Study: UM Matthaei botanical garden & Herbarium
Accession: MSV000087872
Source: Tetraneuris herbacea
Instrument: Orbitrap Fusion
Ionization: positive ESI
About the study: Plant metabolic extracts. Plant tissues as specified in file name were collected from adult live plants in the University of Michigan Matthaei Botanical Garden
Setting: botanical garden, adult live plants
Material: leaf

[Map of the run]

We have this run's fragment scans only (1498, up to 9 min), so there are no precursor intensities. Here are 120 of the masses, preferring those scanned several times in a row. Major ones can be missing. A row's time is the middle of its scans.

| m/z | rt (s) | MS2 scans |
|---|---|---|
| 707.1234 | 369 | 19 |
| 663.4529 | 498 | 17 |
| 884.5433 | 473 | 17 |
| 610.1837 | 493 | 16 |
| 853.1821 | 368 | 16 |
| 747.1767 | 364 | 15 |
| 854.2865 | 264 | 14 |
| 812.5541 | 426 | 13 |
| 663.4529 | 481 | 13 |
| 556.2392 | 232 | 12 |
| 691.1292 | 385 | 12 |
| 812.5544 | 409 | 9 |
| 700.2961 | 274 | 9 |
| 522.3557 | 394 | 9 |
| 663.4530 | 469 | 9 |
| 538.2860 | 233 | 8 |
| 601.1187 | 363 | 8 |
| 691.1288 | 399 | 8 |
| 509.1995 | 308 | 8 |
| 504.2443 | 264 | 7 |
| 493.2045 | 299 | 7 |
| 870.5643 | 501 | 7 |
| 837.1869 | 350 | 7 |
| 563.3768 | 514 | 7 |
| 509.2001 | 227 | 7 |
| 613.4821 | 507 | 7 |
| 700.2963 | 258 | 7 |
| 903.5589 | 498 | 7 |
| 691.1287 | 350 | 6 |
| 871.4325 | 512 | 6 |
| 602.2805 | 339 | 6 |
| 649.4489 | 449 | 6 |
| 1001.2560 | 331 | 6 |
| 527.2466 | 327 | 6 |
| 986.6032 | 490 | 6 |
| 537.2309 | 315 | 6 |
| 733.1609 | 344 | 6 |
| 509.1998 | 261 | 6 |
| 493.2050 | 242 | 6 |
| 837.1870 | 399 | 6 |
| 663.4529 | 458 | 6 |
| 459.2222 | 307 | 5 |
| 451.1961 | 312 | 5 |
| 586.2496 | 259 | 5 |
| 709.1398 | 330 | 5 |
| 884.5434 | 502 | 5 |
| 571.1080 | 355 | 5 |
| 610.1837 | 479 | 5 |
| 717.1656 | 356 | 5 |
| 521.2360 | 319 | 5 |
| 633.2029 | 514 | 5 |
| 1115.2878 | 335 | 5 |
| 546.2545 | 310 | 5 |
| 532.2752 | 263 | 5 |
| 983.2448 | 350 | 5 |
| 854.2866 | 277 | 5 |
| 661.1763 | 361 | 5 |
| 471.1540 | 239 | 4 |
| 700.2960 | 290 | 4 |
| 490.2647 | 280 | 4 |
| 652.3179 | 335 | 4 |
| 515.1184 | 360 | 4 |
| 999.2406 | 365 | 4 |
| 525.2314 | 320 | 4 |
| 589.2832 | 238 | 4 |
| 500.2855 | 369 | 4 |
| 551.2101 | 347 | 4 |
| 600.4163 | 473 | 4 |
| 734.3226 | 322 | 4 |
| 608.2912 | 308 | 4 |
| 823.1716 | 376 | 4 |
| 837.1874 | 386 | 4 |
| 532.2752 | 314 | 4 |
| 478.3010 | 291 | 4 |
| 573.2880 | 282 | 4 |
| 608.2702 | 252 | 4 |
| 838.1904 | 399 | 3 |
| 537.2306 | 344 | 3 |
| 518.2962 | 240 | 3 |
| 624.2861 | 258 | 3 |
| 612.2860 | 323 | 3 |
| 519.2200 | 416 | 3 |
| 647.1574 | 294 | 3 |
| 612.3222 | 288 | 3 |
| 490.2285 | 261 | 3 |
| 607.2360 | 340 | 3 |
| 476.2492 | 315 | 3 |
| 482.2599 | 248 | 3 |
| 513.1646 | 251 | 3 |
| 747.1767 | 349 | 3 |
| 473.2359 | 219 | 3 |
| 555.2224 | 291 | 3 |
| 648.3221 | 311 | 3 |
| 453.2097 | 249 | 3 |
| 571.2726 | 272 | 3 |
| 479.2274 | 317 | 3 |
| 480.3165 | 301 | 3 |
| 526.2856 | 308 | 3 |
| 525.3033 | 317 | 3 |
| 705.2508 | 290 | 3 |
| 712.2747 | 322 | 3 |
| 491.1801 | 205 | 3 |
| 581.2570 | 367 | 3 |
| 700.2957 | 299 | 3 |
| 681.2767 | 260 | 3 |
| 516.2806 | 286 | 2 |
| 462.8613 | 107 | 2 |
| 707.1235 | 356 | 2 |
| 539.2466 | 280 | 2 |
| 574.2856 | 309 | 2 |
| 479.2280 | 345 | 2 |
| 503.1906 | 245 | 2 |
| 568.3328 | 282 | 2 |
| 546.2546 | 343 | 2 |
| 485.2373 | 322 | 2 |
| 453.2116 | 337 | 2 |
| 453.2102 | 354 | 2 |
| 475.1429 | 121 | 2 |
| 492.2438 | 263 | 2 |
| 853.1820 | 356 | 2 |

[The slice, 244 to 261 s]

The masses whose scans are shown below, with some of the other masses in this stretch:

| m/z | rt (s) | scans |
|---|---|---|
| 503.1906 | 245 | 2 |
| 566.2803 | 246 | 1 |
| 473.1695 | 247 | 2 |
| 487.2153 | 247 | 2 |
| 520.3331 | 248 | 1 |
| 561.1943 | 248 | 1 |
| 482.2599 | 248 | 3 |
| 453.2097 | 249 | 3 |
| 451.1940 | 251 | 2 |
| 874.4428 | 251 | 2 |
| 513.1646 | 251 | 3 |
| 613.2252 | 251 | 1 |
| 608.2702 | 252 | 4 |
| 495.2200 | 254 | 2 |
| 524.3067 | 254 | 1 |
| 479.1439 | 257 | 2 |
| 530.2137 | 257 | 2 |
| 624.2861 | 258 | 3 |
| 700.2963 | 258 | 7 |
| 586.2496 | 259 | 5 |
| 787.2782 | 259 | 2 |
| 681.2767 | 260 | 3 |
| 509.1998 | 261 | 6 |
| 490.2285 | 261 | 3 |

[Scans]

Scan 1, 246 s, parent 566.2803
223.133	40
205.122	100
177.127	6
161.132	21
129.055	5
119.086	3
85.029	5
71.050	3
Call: Ion formula probably C25H44NO13+. (p = 0.78).
Chance of each structure for C25H40O13 [M+NH4]+:
  CC1=CC(=O)CC(C)(C)C1(O)C=CC(O)COC1OC(COC2OC(C)C(O)C(O)C2O)C(O)C(O)C1O: 0.20
  none of these: 0.80
Annotated peaks:
  m/z 85.029 C4H5O2+
  m/z 129.055 C6H9O3+
  m/z 161.132 C12H17+
  m/z 177.127 C12H17O+
  m/z 205.122 C13H17O2+
  m/z 223.133 C13H19O3+

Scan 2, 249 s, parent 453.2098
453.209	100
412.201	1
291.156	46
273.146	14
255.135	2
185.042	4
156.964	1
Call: Ion C21H34NaO9+, likely [M+Na]+ of C21H34O9; structure open. (p = 0.98).
Annotated peaks:
  m/z 185.042 C6H10NaO5+
  m/z 255.135 C15H20NaO2+ loss of C6H14O7
  m/z 273.146 C15H22NaO3+ loss of C6H12O6
  m/z 291.156 C15H24NaO4+ loss of C6H10O5
  m/z 453.209 C21H34NaO9+ precursor

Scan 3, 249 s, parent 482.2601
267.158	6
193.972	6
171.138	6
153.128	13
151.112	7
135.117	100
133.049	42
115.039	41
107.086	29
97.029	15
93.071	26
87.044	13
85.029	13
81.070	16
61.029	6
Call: Ion C21H40NO11+, likely [M+NH4]+ of C21H36O11; structure open. (p = 0.95).
Annotated peaks:
  m/z 61.029 C2H5O2+
  m/z 81.070 C6H9+
  m/z 85.029 C4H5O2+
  m/z 87.044 C4H7O2+
  m/z 93.071 C7H9+
  m/z 97.029 C5H5O2+
  m/z 107.086 C8H11+
  m/z 115.039 C5H7O3+
  m/z 133.049 C5H9O4+
  m/z 135.117 C10H15+
  m/z 151.112 C10H15O+
  m/z 153.128 C10H17O+
  m/z 171.138 C10H19O2+

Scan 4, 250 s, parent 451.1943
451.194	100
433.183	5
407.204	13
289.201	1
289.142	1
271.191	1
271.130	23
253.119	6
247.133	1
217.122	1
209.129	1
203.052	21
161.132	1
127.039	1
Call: Ion C21H32NaO9+, likely [M+Na]+ of C21H32O9; structure open. (p = 0.98).
Annotated peaks:
  m/z 203.052 C6H12NaO6+
  m/z 253.119 C15H18NaO2+ loss of C6H14O7
  m/z 271.130 C15H20NaO3+ loss of C6H12O6
  m/z 407.204 C20H32NaO7+ loss of CO2
  m/z 433.183 C21H30NaO8+ loss of H2O
  m/z 451.194 C21H32NaO9+ precursor

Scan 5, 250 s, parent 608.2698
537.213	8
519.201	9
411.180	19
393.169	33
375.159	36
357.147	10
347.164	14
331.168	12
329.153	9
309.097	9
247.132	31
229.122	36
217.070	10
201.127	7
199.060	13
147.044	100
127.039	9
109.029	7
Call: Ion C30H42NO12+, likely [M+NH4]+ of C30H38O12; structure open. (p = 0.96).
Annotated peaks:
  m/z 109.029 C6H5O2+
  m/z 127.039 C6H7O3+
  m/z 147.044 C9H7O2+
  m/z 199.060 C9H11O5+
  m/z 201.127 C14H17O+
  m/z 217.070 C9H13O6+
  m/z 229.122 C15H17O2+
  m/z 247.132 C15H19O3+
  m/z 309.097 C15H17O7+
  m/z 329.153 C23H21O2+
  m/z 411.180 C24H27O6+ loss of C6H15NO6
  m/z 519.201 C30H31O8+
  m/z 537.213 C30H33O9+

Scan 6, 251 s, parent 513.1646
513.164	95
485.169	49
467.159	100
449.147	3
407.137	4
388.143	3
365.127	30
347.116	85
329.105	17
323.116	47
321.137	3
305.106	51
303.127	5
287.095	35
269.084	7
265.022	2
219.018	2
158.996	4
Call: Mass differences fit CO to 485.169, CH2O2 to 467.159. Tentative formulas, best first: C20H33O13S+ 0.20; C21H29N4O9S+ 0.09. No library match.

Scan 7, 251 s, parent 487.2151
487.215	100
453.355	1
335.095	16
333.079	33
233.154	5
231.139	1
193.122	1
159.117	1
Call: Comes out with scan 3, and together they fit one molecule, C21H36O11, as [M+NH4]+ there and [M+Na]+ here. So this ion is probably C21H36NaO11+.
Chance of each structure for C21H36O11 [M+Na]+:
  C=CC(C)(CCC=C(C)CO)OC1OC(COC2OCC(O)C(O)C2O)C(O)C(O)C1O: 0.16
  C=CC(C)(CCC=C(C)CO)OC1OC(COC2OCC(O)(CO)C2O)C(O)C(O)C1O: 0.09
  none of these: 0.75
Annotated peaks:
  m/z 159.117 C12H15+
  m/z 233.154 C15H21O2+
  m/z 333.079 C11H18NaO10+ loss of C10H18O
  m/z 335.095 C11H20NaO10+ loss of C10H16O
  m/z 487.215 C21H36NaO11+ precursor

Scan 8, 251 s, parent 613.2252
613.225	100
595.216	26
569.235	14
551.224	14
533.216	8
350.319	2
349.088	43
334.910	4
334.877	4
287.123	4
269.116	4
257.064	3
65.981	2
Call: Elutes with scan 5, and the two masses fit one molecule, C30H38O12, as [M+NH4]+ there and [M+Na]+ here. So this ion is probably C30H38NaO12+.
Annotated peaks:
  m/z 257.064 C9H14NaO7+
  m/z 269.116 C15H18NaO3+
  m/z 349.088 C15H18NaO8+
  m/z 533.216 C29H34NaO8+ loss of CH4O4
  m/z 551.224 C29H36NaO9+ loss of CH2O3
  m/z 569.235 C29H38NaO10+ loss of CO2
  m/z 595.216 C30H36NaO11+ loss of H2O
  m/z 613.225 C30H38NaO12+ precursor

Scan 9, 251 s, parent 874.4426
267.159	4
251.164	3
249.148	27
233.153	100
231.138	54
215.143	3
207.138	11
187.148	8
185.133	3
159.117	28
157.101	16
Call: Ion formula probably C40H69NNaO18+. This ion alone may not settle the call. (p = 0.58).
Annotated peaks:
  m/z 157.101 C12H13+
  m/z 159.117 C12H15+
  m/z 187.148 C14H19+
  m/z 207.138 C13H19O2+
  m/z 231.138 C15H19O2+
  m/z 233.153 C15H21O2+
  m/z 249.148 C15H21O3+

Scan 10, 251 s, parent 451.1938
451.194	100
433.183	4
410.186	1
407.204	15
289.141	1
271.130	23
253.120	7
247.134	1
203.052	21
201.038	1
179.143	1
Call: Ion C21H32NaO9+, likely [M+Na]+ of C21H32O9; structure open. (p = 0.98). Likely class: Prenol lipids.
Annotated peaks:
  m/z 203.052 C6H12NaO6+
  m/z 247.134 C15H19O3+
  m/z 253.120 C15H18NaO2+ loss of C6H14O7
  m/z 271.130 C15H20NaO3+ loss of C6H12O6
  m/z 407.204 C20H32NaO7+ loss of CO2
  m/z 433.183 C21H30NaO8+ loss of H2O
  m/z 451.194 C21H32NaO9+ precursor

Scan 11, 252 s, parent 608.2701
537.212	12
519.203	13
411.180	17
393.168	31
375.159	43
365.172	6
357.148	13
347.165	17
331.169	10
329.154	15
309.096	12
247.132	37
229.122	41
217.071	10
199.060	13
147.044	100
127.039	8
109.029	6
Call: Ion C30H42NO12+, likely [M+NH4]+ of C30H38O12; structure open. (p = 0.96).
Annotated peaks:
  m/z 109.029 C6H5O2+
  m/z 127.039 C6H7O3+
  m/z 147.044 C9H7O2+
  m/z 199.060 C9H11O5+
  m/z 217.071 C9H13O6+
  m/z 229.122 C15H17O2+
  m/z 247.132 C15H19O3+
  m/z 309.096 C15H17O7+
  m/z 329.154 C23H21O2+
  m/z 331.169 C23H23O2+
  m/z 411.180 C24H27O6+ loss of C6H15NO6
  m/z 519.203 C30H31O8+
  m/z 537.212 C30H33O9+

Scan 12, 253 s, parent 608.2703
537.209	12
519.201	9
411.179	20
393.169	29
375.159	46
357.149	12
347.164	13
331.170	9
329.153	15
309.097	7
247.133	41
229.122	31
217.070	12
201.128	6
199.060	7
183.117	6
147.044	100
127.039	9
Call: Ion C30H42NO12+, likely [M+NH4]+ of C30H38O12; structure open. (p = 0.96).
Annotated peaks:
  m/z 127.039 C6H7O3+
  m/z 147.044 C9H7O2+
  m/z 183.117 C14H15+
  m/z 199.060 C9H11O5+
  m/z 201.128 C14H17O+
  m/z 217.070 C9H13O6+
  m/z 229.122 C15H17O2+
  m/z 247.133 C15H19O3+
  m/z 309.097 C15H17O7+
  m/z 329.153 C23H21O2+
  m/z 331.170 C23H23O2+
  m/z 411.179 C24H27O6+ loss of C6H15NO6
  m/z 519.201 C30H31O8+

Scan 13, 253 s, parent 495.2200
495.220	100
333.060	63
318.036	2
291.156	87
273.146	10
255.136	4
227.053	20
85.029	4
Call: Ion C23H36NaO10+, likely [M+Na]+ of C23H36O10; structure open. (p = 0.94).
Annotated peaks:
  m/z 85.029 C4H5O2+
  m/z 227.053 C8H12NaO6+
  m/z 255.136 C15H20NaO2+
  m/z 273.146 C15H22NaO3+
  m/z 291.156 C15H24NaO4+
  m/z 495.220 C23H36NaO10+ precursor

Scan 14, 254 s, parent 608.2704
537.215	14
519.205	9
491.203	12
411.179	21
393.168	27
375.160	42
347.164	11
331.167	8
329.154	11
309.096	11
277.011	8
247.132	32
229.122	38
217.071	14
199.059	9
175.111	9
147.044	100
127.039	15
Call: Ion C30H42NO12+, likely [M+NH4]+ of C30H38O12; structure open. (p = 0.96).
Annotated peaks:
  m/z 127.039 C6H7O3+
  m/z 147.044 C9H7O2+
  m/z 175.111 C12H15O+
  m/z 199.059 C9H11O5+
  m/z 217.071 C9H13O6+
  m/z 229.122 C15H17O2+
  m/z 247.132 C15H19O3+
  m/z 309.096 C15H17O7+
  m/z 329.154 C23H21O2+
  m/z 411.179 C24H27O6+ loss of C6H15NO6
  m/z 537.215 C30H33O9+

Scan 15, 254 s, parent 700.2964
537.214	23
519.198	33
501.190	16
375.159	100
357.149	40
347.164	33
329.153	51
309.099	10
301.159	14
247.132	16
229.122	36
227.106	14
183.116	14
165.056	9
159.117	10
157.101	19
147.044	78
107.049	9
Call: Ion C36H46NO13+, likely [M+NH4]+ of C36H42O13; structure open. (p = 0.89).
Annotated peaks:
  m/z 107.049 C7H7O+
  m/z 147.044 C9H7O2+
  m/z 157.101 C12H13+
  m/z 159.117 C12H15+
  m/z 165.056 C9H9O3+
  m/z 183.116 C14H15+
  m/z 227.106 C15H15O2+
  m/z 229.122 C15H17O2+
  m/z 247.132 C15H19O3+
  m/z 301.159 C22H21O+
  m/z 309.099 C15H17O7+
  m/z 329.153 C23H21O2+
  m/z 347.164 C23H23O3+
  m/z 357.149 C24H21O3+
  m/z 375.159 C24H23O4+
  m/z 537.214 C30H33O9+ loss of C6H13NO4

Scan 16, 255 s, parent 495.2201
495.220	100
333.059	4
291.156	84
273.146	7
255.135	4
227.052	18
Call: Ion C23H36NaO10+, likely [M+Na]+ of C23H36O10; structure open. (p = 0.99).
Annotated peaks:
  m/z 227.052 C8H12NaO6+
  m/z 255.135 C15H20NaO2+
  m/z 273.146 C15H22NaO3+
  m/z 291.156 C15H24NaO4+
  m/z 495.220 C23H36NaO10+ precursor

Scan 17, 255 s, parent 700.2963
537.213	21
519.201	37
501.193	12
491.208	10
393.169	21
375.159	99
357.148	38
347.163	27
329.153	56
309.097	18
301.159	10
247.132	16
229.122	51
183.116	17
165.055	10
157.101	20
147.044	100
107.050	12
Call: Ion C36H46NO13+, likely [M+NH4]+ of C36H42O13; structure open. (p = 0.90).
Annotated peaks:
  m/z 107.050 C7H7O+
  m/z 147.044 C9H7O2+
  m/z 157.101 C12H13+
  m/z 165.055 C9H9O3+
  m/z 183.116 C14H15+
  m/z 229.122 C15H17O2+
  m/z 247.132 C15H19O3+
  m/z 301.159 C22H21O+
  m/z 309.097 C15H17O7+
  m/z 329.153 C23H21O2+
  m/z 347.163 C23H23O3+
  m/z 357.148 C24H21O3+
  m/z 375.159 C24H23O4+
  m/z 393.169 C24H25O5+
  m/z 491.208 C29H31O7+
  m/z 519.201 C30H31O8+ loss of C6H15NO5
  m/z 537.213 C30H33O9+ loss of C6H13NO4

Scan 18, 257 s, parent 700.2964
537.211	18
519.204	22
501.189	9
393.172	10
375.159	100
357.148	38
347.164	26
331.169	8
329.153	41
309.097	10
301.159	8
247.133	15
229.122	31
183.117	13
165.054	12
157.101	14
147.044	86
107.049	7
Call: Ion C36H46NO13+, likely [M+NH4]+ of C36H42O13; structure open. (p = 0.90).
Annotated peaks:
  m/z 107.049 C7H7O+
  m/z 147.044 C9H7O2+
  m/z 157.101 C12H13+
  m/z 165.054 C9H9O3+
  m/z 183.117 C14H15+
  m/z 229.122 C15H17O2+
  m/z 247.133 C15H19O3+
  m/z 301.159 C22H21O+
  m/z 309.097 C15H17O7+
  m/z 329.153 C23H21O2+
  m/z 331.169 C23H23O2+
  m/z 347.164 C23H23O3+
  m/z 357.148 C24H21O3+
  m/z 375.159 C24H23O4+
  m/z 393.172 C24H25O5+
  m/z 519.204 C30H31O8+ loss of C6H15NO5
  m/z 537.211 C30H33O9+ loss of C6H13NO4

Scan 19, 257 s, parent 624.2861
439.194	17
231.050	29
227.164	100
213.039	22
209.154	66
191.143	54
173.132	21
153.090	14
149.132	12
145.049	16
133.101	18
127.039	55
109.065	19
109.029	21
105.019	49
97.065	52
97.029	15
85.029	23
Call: Ion C27H46NO15+, likely [M+NH4]+ of C27H42O15; structure open. (p = 0.92).
Chance of each structure for C27H42O15 [M+NH4]+:
  CC(CCC1C(CO)=CC(=O)CC1(C)C)OC1OC(COC(=O)CC(=O)O)C(O)C(O)C1OC1OCC(O)(CO)C1O: 0.23
  none of these: 0.77
Annotated peaks:
  m/z 85.029 C4H5O2+
  m/z 97.029 C5H5O2+
  m/z 97.065 C6H9O+
  m/z 105.019 C3H5O4+
  m/z 109.029 C6H5O2+
  m/z 109.065 C7H9O+
  m/z 127.039 C6H7O3+
  m/z 133.101 C10H13+
  m/z 145.049 C6H9O4+
  m/z 149.132 C11H17+
  m/z 153.090 C9H13O2+
  m/z 173.132 C13H17+
  m/z 191.143 C13H19O+
  m/z 209.154 C13H21O2+
  m/z 213.039 C9H9O6+
  m/z 227.164 C13H23O3+
  m/z 231.050 C9H11O7+

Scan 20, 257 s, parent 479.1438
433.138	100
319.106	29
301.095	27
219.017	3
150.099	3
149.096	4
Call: Mass differences fit CH2O2 to 433.138. Tentative formulas, best first: C25H23N2O8+ 0.48. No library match.

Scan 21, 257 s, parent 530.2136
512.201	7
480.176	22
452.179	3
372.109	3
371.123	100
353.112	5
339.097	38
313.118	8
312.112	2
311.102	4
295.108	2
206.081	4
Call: Tentative formulas, best first: C26H32N3O9+ 0.39. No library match.

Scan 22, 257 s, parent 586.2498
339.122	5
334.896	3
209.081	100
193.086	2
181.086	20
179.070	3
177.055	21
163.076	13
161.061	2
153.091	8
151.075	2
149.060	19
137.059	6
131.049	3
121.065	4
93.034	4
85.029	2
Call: Tentatively Citrusin B, COc1cc(C(O)C(CO)Oc2c(OC)cc(C=CCO)cc2OC)ccc1OC1OC(CO)C(O)C(O)C1O or a related isomer (C27H36O13, [M+NH4]+). (p = 0.52).
Chance of each structure for C27H36O13 [M+NH4]+:
  Citrusin B, COc1cc(C(O)C(CO)Oc2c(OC)cc(C=CCO)cc2OC)ccc1OC1OC(CO)C(O)C(O)C1O: 0.30
  Guaiacylglycerol beta-sinapyl ether 7-O-glucoside, COc1cc(C(OC2OC(CO)C(O)C(O)C2O)C(CO)Oc2c(OC)cc(C=CCO)cc2OC)ccc1O: 0.11
  COc1cc(C(O)C(CO)Oc2c(OC)cc(C=CCOC3OC(CO)C(O)C(O)C3O)cc2OC)ccc1O: 0.03
  none of these: 0.56
Annotated peaks:
  m/z 93.034 C6H5O+
  m/z 121.065 C8H9O+
  m/z 137.059 C8H9O2+
  m/z 149.060 C9H9O2+
  m/z 153.091 C9H13O2+
  m/z 163.076 C10H11O2+
  m/z 177.055 C10H9O3+
  m/z 181.086 C10H13O3+
  m/z 209.081 C11H13O4+

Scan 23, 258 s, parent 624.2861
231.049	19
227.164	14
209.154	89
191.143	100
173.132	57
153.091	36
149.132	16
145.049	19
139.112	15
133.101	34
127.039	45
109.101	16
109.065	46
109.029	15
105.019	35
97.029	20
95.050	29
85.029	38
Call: Tentatively CC(CCC1C(CO)=CC(=O)CC1(C)C)OC1OC(COC(=O)CC(=O)O)C(O)C(O)C1OC1OCC(O)(CO)C1O or a related isomer (C27H42O15, [M+NH4]+). (p = 0.50).
Chance of each structure for C27H42O15 [M+NH4]+:
  CC(CCC1C(CO)=CC(=O)CC1(C)C)OC1OC(COC(=O)CC(=O)O)C(O)C(O)C1OC1OCC(O)(CO)C1O: 0.23
  none of these: 0.77
Annotated peaks:
  m/z 85.029 C4H5O2+
  m/z 95.050 C6H7O+
  m/z 97.029 C5H5O2+
  m/z 105.019 C3H5O4+
  m/z 109.029 C6H5O2+
  m/z 109.065 C7H9O+
  m/z 109.101 C8H13+
  m/z 127.039 C6H7O3+
  m/z 133.101 C10H13+
  m/z 139.112 C9H15O+
  m/z 145.049 C6H9O4+
  m/z 149.132 C11H17+
  m/z 153.091 C9H13O2+
  m/z 173.132 C13H17+
  m/z 191.143 C13H19O+
  m/z 209.154 C13H21O2+
  m/z 227.164 C13H23O3+
  m/z 231.049 C9H11O7+

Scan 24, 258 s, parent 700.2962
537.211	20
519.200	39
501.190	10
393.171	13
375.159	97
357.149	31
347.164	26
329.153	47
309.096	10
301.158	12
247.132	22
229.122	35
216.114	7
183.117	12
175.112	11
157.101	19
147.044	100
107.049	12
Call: Ion C36H46NO13+, likely [M+NH4]+ of C36H42O13; structure open. (p = 0.89).
Annotated peaks:
  m/z 107.049 C7H7O+
  m/z 147.044 C9H7O2+
  m/z 157.101 C12H13+
  m/z 175.112 C12H15O+
  m/z 183.117 C14H15+
  m/z 229.122 C15H17O2+
  m/z 247.132 C15H19O3+
  m/z 301.158 C22H21O+
  m/z 309.096 C15H17O7+
  m/z 329.153 C23H21O2+
  m/z 347.164 C23H23O3+
  m/z 357.149 C24H21O3+
  m/z 375.159 C24H23O4+
  m/z 393.171 C24H25O5+
  m/z 519.200 C30H31O8+ loss of C6H15NO5
  m/z 537.211 C30H33O9+ loss of C6H13NO4

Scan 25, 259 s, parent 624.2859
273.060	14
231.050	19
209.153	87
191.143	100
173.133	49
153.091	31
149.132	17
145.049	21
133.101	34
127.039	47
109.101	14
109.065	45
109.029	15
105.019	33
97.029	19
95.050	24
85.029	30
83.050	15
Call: Tentatively CC(CCC1C(CO)=CC(=O)CC1(C)C)OC1OC(COC(=O)CC(=O)O)C(O)C(O)C1OC1OCC(O)(CO)C1O or a related isomer (C27H42O15, [M+NH4]+). (p = 0.50).
Chance of each structure for C27H42O15 [M+NH4]+:
  CC(CCC1C(CO)=CC(=O)CC1(C)C)OC1OC(COC(=O)CC(=O)O)C(O)C(O)C1OC1OCC(O)(CO)C1O: 0.23
  none of these: 0.77
Annotated peaks:
  m/z 83.050 C5H7O+
  m/z 85.029 C4H5O2+
  m/z 95.050 C6H7O+
  m/z 97.029 C5H5O2+
  m/z 105.019 C3H5O4+
  m/z 109.029 C6H5O2+
  m/z 109.065 C7H9O+
  m/z 109.101 C8H13+
  m/z 127.039 C6H7O3+
  m/z 133.101 C10H13+
  m/z 145.049 C6H9O4+
  m/z 149.132 C11H17+
  m/z 153.091 C9H13O2+
  m/z 173.133 C13H17+
  m/z 191.143 C13H19O+
  m/z 209.153 C13H21O2+
  m/z 231.050 C9H11O7+
  m/z 273.060 C11H13O8+

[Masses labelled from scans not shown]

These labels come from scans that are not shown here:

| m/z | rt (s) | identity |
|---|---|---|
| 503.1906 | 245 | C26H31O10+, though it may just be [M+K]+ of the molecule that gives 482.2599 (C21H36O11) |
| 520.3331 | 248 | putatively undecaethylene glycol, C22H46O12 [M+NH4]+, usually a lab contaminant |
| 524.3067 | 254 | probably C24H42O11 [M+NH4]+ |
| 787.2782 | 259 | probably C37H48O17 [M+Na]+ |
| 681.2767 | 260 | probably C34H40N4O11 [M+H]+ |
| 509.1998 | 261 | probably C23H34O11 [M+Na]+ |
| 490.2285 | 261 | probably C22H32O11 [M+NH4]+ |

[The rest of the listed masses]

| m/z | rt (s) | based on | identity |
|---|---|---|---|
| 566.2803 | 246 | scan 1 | tentatively C25H44NO13+ |
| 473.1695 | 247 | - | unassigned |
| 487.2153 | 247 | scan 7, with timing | probably [M+Na]+ of the molecule that gives 482.2599 (C21H36O11) |
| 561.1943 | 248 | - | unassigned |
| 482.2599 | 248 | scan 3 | probably C21H36O11 [M+NH4]+ |
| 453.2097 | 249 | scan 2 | probably C21H34O9 [M+Na]+ |
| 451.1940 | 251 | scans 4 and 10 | probably C21H32O9 [M+Na]+ |
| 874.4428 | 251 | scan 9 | tentatively C40H69NNaO18+ |
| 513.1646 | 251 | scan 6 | unassigned |
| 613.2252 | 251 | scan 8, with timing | probably [M+Na]+ of the molecule that gives 608.2702 (C30H38O12) |
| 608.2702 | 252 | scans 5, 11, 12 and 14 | probably C30H38O12 [M+NH4]+ |
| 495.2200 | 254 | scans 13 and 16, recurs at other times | probably C23H36O10 [M+Na]+ (perhaps background, or a peak's tail) |
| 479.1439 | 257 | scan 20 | unassigned |
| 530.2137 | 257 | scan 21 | unassigned |
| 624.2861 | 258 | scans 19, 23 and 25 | tentatively CC(CCC1C(CO)=CC(=O)CC1(C)C)OC1OC(COC(=O)CC(=O)O)C(O)C(O)C1OC1OCC(O)(CO)C1O or an isomer, C27H42O15 [M+NH4]+ |
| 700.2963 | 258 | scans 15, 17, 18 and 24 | probably C36H42O13 [M+NH4]+ |
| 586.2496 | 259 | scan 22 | tentatively Citrusin B or an isomer, C27H36O13 [M+NH4]+ |

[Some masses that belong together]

- At 248 s, 2 masses probably come from one molecule, C21H36O11: 482.2599 [M+NH4]+ and 487.2153 [M+Na]+.
- At 252 s, 2 masses probably come from one molecule, C30H38O12: 608.2702 [M+NH4]+ and 613.2252 [M+Na]+.